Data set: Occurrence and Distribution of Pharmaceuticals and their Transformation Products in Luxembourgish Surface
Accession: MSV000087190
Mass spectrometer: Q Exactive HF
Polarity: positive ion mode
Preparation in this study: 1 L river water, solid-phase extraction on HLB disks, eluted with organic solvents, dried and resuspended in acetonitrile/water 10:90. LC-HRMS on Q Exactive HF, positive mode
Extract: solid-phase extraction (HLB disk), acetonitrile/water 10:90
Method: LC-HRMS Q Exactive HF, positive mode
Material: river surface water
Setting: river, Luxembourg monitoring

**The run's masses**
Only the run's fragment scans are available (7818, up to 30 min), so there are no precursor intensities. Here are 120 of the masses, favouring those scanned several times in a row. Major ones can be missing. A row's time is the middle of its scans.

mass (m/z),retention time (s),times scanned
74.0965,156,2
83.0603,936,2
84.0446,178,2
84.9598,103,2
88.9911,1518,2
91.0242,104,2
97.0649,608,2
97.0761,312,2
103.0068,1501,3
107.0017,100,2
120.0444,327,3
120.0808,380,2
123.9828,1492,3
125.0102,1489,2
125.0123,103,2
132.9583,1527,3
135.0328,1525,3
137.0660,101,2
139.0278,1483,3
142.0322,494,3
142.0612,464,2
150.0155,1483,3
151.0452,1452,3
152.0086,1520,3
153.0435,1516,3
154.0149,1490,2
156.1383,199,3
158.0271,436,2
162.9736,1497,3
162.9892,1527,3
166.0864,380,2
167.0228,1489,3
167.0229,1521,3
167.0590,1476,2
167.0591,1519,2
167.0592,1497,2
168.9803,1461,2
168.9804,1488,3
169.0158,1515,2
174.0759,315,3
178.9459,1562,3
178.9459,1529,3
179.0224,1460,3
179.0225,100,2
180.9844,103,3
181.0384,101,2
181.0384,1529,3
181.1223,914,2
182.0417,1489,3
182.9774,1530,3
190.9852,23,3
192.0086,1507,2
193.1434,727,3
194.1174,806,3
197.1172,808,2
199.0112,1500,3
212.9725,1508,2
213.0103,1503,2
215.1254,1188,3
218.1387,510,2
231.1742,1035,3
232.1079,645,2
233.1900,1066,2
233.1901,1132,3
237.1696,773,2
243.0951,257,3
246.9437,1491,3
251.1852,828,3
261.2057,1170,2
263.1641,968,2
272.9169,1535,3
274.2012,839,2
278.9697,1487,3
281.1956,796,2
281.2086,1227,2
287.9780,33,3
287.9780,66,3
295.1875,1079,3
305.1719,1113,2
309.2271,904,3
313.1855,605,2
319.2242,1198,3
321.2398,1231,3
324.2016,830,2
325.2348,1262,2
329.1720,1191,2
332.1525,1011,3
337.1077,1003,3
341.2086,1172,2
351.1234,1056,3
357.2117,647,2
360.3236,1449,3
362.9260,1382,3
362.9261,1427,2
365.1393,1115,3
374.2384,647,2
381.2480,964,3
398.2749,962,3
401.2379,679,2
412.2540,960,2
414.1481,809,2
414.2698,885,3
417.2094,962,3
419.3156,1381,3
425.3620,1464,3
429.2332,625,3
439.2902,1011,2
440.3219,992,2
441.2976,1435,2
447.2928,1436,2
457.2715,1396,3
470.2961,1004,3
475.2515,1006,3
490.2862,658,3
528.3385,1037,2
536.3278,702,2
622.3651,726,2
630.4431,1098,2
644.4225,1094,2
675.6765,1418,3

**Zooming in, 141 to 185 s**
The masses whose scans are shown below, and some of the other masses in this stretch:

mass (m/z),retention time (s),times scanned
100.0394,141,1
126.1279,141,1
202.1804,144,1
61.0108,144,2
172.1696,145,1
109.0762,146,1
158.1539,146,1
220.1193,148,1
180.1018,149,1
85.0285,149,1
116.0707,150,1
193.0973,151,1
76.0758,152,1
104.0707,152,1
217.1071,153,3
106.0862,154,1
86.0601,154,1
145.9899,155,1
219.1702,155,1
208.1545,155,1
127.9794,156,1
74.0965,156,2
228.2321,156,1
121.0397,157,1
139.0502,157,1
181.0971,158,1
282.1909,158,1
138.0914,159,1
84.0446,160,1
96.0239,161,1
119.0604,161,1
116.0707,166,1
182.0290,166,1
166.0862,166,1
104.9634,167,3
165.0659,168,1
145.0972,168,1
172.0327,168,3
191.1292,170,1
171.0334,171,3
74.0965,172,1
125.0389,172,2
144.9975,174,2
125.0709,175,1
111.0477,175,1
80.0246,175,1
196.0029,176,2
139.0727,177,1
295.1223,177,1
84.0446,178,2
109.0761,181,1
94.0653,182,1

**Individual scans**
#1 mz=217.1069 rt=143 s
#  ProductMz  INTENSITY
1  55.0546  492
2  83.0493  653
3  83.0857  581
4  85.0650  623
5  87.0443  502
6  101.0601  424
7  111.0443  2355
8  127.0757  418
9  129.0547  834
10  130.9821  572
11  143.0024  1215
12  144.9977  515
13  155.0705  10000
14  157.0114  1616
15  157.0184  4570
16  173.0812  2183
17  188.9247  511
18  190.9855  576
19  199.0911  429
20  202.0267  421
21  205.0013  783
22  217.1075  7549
Likely formula C10H16O5 ([M+H]+, ion C10H17O5+). This scan alone may not settle the call. Estimated probability 0.76.
Candidates, with the chance of each: Lactone G (AA-DEG), O=C1CCCCC(=O)OCCOCCO1 as [M+H]+: 0.17; bis(2-hydroxyethyl) hexanedioate, O=C(CCCCC(=O)OCCO)OCCO as [M+H-H2O]+: 0.05; not listed: 0.78
Annotated peaks: 55.0546 C4H7+; 83.0493 C5H7O+; 83.0857 C6H11+; 85.0650 C5H9O+; 87.0443 C4H7O2+; 101.0601 C5H9O2+; 111.0443 C6H7O2+; 127.0757 C7H11O2+; 129.0547 C6H9O3+; 155.0705 C8H11O3+; 173.0812 C8H13O4+; 217.1075 precursor

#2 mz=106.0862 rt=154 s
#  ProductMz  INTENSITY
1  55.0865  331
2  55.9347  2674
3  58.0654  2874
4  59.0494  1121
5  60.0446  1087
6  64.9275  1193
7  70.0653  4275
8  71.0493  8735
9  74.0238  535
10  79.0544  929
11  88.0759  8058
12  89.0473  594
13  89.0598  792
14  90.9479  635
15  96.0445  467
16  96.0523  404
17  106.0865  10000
Likely formula C4H11NO2 ([M+H]+, ion C4H12NO2+). Estimated probability 0.99.
Candidates for C4H11NO2 [M+H]+, with the chance of each: 2-Amino-2-methyl-1,3-propanediol, CC(N)(CO)CO: 0.45; Threoninol, CC(O)C(N)CO: 0.03; not listed: 0.52
Annotated peaks: 58.0654 C3H8N+; 59.0494 C3H7O+; 60.0446 C2H6NO+; 70.0653 C4H8N+; 71.0493 C4H7O+; 88.0759 C4H10NO+; 89.0598 C4H9O2+; 106.0865 precursor

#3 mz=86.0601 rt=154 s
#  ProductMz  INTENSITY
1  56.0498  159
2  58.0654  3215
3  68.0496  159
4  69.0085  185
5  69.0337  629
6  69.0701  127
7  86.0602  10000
Composition C4H8NO+; not identified further. This scan alone may not settle the call. Estimated probability 0.98.
Annotated peaks: 56.0498 C3H6N+; 58.0654 C3H8N+; 68.0496 C4H6N+; 69.0337 C4H5O+; 86.0602 precursor

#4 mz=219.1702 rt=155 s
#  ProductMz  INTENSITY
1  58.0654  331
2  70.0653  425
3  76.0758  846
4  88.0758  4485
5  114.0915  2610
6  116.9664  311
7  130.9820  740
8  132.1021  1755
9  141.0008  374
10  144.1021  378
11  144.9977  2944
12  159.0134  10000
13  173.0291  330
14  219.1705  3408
Composition C10H23N2O3+; not identified further. This scan alone may not settle the call.

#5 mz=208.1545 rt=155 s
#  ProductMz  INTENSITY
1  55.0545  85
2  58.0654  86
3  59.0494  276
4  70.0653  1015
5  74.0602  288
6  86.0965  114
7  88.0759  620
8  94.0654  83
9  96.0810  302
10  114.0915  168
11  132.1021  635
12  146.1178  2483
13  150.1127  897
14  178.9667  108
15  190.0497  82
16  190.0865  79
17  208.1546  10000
Composition C9H22NO4+; not identified further. Estimated probability 1.00.
Candidates for C9H22NO4 [M]+, with the chance of each: tris(2-hydroxyethyl)-(2-hydroxypropyl)azanium, CC(O)C[N+](CCO)(CCO)CCO: 0.19; not listed: 0.81
Annotated peaks: 59.0494 C3H7O+; 70.0653 C4H8N+; 74.0602 C3H8NO+; 86.0965 C5H12N+; 88.0759 C4H10NO+; 96.0810 C6H10N+; 114.0915 C6H12NO+; 132.1021 C6H14NO2+; 146.1178 C7H16NO2+; 150.1127 C6H16NO3+; 208.1546 precursor

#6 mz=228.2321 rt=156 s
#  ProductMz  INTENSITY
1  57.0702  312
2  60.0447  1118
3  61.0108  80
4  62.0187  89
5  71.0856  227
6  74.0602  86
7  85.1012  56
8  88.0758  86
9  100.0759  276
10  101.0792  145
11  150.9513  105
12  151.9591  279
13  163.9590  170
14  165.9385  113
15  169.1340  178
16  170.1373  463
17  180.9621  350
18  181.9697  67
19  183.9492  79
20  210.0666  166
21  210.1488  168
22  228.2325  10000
Likely formula C14H29NO ([M+H]+, ion C14H30NO+).

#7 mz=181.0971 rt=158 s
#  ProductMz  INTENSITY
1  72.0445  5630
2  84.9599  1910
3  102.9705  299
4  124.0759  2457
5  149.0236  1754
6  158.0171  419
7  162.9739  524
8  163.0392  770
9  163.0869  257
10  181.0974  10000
Composition C9H13N2O2+; not identified further. Estimated probability 1.00.
Annotated peaks: 72.0445 C3H6NO+; 124.0759 C7H10NO+; 163.0869 C9H11N2O+; 181.0974 precursor

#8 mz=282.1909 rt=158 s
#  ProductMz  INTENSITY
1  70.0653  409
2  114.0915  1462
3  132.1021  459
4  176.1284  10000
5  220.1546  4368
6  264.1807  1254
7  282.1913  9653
Likely formula C12H27NO6 ([M+H]+, ion C12H28NO6+). Estimated probability 0.92.
Annotated peaks: 70.0653 C4H8N+; 114.0915 C6H12NO+; 132.1021 C6H14NO2+; 176.1284 C8H18NO3+; 220.1546 C10H22NO4+; 264.1807 C12H26NO5+; 282.1913 precursor

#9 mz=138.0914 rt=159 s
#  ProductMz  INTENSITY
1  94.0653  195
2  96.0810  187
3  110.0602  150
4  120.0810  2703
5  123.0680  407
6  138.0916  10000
Likely formula C8H11NO ([M+H]+, ion C8H12NO+). Estimated probability 0.95.
Annotated peaks: 94.0653 C6H8N+; 96.0810 C6H10N+; 110.0602 C6H8NO+; 120.0810 C8H10N+; 123.0680 C7H9NO+•; 138.0916 precursor

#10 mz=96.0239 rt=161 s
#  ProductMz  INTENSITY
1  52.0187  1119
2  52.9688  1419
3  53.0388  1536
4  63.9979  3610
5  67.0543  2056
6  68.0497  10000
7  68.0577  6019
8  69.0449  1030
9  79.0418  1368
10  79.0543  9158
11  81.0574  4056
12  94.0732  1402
Precursor loses CH4O to 63.9979. Formula: undetermined. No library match.

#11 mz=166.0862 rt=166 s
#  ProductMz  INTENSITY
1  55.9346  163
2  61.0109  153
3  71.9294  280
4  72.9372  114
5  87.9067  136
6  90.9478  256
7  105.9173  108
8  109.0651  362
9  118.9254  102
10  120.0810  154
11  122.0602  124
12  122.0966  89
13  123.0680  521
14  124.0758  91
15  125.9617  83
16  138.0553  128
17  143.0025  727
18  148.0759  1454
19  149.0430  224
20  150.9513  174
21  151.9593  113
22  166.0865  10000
Likely formula C9H11NO2 ([M+H]+, ion C9H12NO2+). Estimated probability 0.93.
Annotated peaks: 109.0651 C7H9O+; 120.0810 C8H10N+; 122.0602 C7H8NO+; 122.0966 C8H12N+; 123.0680 C7H9NO+•; 124.0758 C7H10NO+; 138.0553 C7H8NO2+; 148.0759 C9H10NO+; 166.0865 precursor

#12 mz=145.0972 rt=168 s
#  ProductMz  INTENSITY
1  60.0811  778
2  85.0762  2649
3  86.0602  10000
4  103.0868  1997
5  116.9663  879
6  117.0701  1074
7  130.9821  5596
Likely formula C6H12N2O2 ([M+H]+, ion C6H13N2O2+). Estimated probability 0.97.
Candidates for C6H12N2O2 [M+H]+, with the chance of each: N,N'-Diacetylethylenediamine, CC(=O)NCCNC(C)=O: 0.49; not listed: 0.51
Annotated peaks: 60.0811 C3H10N+; 85.0762 C4H9N2+; 86.0602 C4H8NO+; 103.0868 C4H11N2O+

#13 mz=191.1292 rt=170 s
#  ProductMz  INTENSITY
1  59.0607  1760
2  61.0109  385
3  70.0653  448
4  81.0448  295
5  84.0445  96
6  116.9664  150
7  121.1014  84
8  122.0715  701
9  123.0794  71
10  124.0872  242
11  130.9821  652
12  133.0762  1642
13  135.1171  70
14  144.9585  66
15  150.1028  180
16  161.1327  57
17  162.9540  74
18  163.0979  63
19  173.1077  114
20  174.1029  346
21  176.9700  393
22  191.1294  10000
Composition C10H15N4+; not identified further. Estimated probability 0.91.
Annotated peaks: 59.0607 C2H7N2+; 70.0653 C4H8N+; 81.0448 C4H5N2+; 122.0715 C6H8N3+; 124.0872 C6H10N3+; 133.0762 C8H9N2+; 150.1028 C8H12N3+; 174.1029 C10H12N3+; 191.1294 precursor

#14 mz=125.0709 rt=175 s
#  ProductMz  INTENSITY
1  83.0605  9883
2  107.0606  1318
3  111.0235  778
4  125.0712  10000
Likely formula C6H8N2O ([M+H]+, ion C6H9N2O+). Estimated probability 0.76.
Annotated peaks: 83.0605 C4H7N2+; 107.0606 C6H7N2+; 125.0712 precursor

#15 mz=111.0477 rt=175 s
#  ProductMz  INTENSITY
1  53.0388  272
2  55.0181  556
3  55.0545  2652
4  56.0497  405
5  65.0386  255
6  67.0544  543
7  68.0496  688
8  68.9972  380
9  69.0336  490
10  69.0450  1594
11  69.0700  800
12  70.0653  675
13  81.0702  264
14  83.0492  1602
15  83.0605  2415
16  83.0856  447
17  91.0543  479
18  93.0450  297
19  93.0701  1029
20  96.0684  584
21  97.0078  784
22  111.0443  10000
Formula: undetermined. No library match.

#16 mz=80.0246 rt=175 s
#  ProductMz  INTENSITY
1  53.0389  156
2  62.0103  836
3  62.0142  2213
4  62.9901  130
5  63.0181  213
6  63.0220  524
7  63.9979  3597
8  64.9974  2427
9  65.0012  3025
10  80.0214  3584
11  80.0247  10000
Composition C2H7OS+; not identified further. The selected precursor is its M+1 isotope peak.

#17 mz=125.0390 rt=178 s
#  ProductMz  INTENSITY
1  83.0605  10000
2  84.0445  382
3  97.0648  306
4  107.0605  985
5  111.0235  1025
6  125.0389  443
Formula: undetermined. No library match.

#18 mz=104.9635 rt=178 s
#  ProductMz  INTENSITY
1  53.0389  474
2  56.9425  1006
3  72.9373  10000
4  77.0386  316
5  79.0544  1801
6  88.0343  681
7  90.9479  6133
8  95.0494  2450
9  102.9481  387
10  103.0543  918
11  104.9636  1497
Probably not a sample metabolite as such: iron adduct ion, FeCH5O2+. Estimated probability 0.97.

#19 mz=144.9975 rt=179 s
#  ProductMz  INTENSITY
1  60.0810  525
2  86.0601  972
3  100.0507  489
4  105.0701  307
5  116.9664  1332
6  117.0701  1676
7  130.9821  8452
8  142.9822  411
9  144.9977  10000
Likely inorganic or metal-containing ion. Estimated probability 0.80.

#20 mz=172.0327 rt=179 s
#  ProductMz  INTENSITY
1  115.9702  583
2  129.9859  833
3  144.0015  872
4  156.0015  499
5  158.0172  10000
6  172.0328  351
Likely metal adduct ion. Estimated probability 0.56.

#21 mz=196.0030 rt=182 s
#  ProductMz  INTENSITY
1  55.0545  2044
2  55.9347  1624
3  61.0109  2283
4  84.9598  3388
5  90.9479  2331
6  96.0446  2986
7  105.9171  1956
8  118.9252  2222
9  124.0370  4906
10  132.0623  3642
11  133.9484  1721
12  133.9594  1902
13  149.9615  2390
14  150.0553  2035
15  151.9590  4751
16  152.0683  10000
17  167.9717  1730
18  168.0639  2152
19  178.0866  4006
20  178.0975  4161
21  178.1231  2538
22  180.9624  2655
Likely inorganic or metal-containing ion. Estimated probability 0.80.

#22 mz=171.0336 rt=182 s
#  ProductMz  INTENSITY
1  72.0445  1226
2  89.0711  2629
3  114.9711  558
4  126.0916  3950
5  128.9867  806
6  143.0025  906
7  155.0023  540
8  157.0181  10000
Probably not a sample metabolite as such: calcium adduct ion, CaC7H10NNa+. Estimated probability 0.67.

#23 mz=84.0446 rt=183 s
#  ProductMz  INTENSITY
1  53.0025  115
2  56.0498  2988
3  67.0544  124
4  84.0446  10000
Likely formula C4H5NO ([M+H]+, ion C4H6NO+). This scan alone may not settle the call. Estimated probability 0.75.
Annotated peaks: 56.0498 C3H6N+; 84.0446 precursor

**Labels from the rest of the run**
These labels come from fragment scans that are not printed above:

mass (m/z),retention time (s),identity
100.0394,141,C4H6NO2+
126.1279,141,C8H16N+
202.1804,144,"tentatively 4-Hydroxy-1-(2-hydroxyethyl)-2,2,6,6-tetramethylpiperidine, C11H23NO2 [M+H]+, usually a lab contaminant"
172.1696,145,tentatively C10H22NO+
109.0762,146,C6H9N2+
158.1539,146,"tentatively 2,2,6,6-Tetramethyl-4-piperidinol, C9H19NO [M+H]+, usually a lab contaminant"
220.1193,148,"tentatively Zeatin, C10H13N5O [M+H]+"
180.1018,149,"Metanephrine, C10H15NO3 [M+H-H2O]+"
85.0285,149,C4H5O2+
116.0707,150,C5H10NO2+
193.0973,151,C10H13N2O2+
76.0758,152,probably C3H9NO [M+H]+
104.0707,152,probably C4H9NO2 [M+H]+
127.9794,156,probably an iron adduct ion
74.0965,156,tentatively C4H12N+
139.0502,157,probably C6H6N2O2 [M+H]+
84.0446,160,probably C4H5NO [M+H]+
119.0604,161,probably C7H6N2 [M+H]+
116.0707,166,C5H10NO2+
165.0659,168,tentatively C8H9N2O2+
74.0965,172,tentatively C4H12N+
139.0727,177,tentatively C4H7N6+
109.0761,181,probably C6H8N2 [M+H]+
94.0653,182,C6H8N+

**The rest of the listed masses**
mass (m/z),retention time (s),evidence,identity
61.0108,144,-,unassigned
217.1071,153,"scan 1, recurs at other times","probably C10H16O5 [M+H]+ (perhaps background, or a peak's tail)"
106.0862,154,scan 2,probably C4H11NO2 [M+H]+
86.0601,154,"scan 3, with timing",probably [M+H-H2O]+ of the molecule that gives 104.0707 (C4H9NO2)
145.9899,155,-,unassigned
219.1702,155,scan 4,probably C10H23N2O3+
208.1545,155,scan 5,C9H22NO4+
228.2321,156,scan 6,probably C14H29NO [M+H]+
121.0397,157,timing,probably [M+H-H2O]+ of the molecule that gives 139.0502 (C6H6N2O2)
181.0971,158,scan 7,C9H13N2O2+
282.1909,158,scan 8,probably C12H27NO6 [M+H]+
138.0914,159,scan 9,probably C8H11NO [M+H]+
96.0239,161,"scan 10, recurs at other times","unassigned (perhaps background, or a peak's tail)"
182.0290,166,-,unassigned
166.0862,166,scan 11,probably C9H11NO2 [M+H]+
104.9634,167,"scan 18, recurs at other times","probably an iron adduct ion (perhaps background, or a peak's tail)"
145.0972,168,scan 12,probably C6H12N2O2 [M+H]+
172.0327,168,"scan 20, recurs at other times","probably a metal adduct ion (perhaps background, or a peak's tail)"
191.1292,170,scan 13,C10H15N4+
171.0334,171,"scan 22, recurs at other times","probably a calcium adduct ion (perhaps background, or a peak's tail)"
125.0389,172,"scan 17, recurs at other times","unassigned (perhaps background, or a peak's tail)"
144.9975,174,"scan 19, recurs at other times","probably an inorganic or metal-containing ion (perhaps background, or a peak's tail)"
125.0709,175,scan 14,probably C6H8N2O [M+H]+
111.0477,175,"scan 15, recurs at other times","unassigned (perhaps background, or a peak's tail)"
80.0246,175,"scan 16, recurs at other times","perhaps an isotope peak of C2H7OS+ (perhaps background, or a peak's tail)"
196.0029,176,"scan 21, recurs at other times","probably an inorganic or metal-containing ion (perhaps background, or a peak's tail)"
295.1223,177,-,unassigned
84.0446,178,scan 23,probably C4H5NO [M+H]+

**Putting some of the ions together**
- At 152 s, 2 masses probably come from one molecule, C4H9NO2: 104.0707 [M+H]+ and 86.0601 [M+H-H2O]+.
- At 157 s, 2 masses probably come from one molecule, C6H6N2O2: 139.0502 [M+H]+ and 121.0397 [M+H-H2O]+.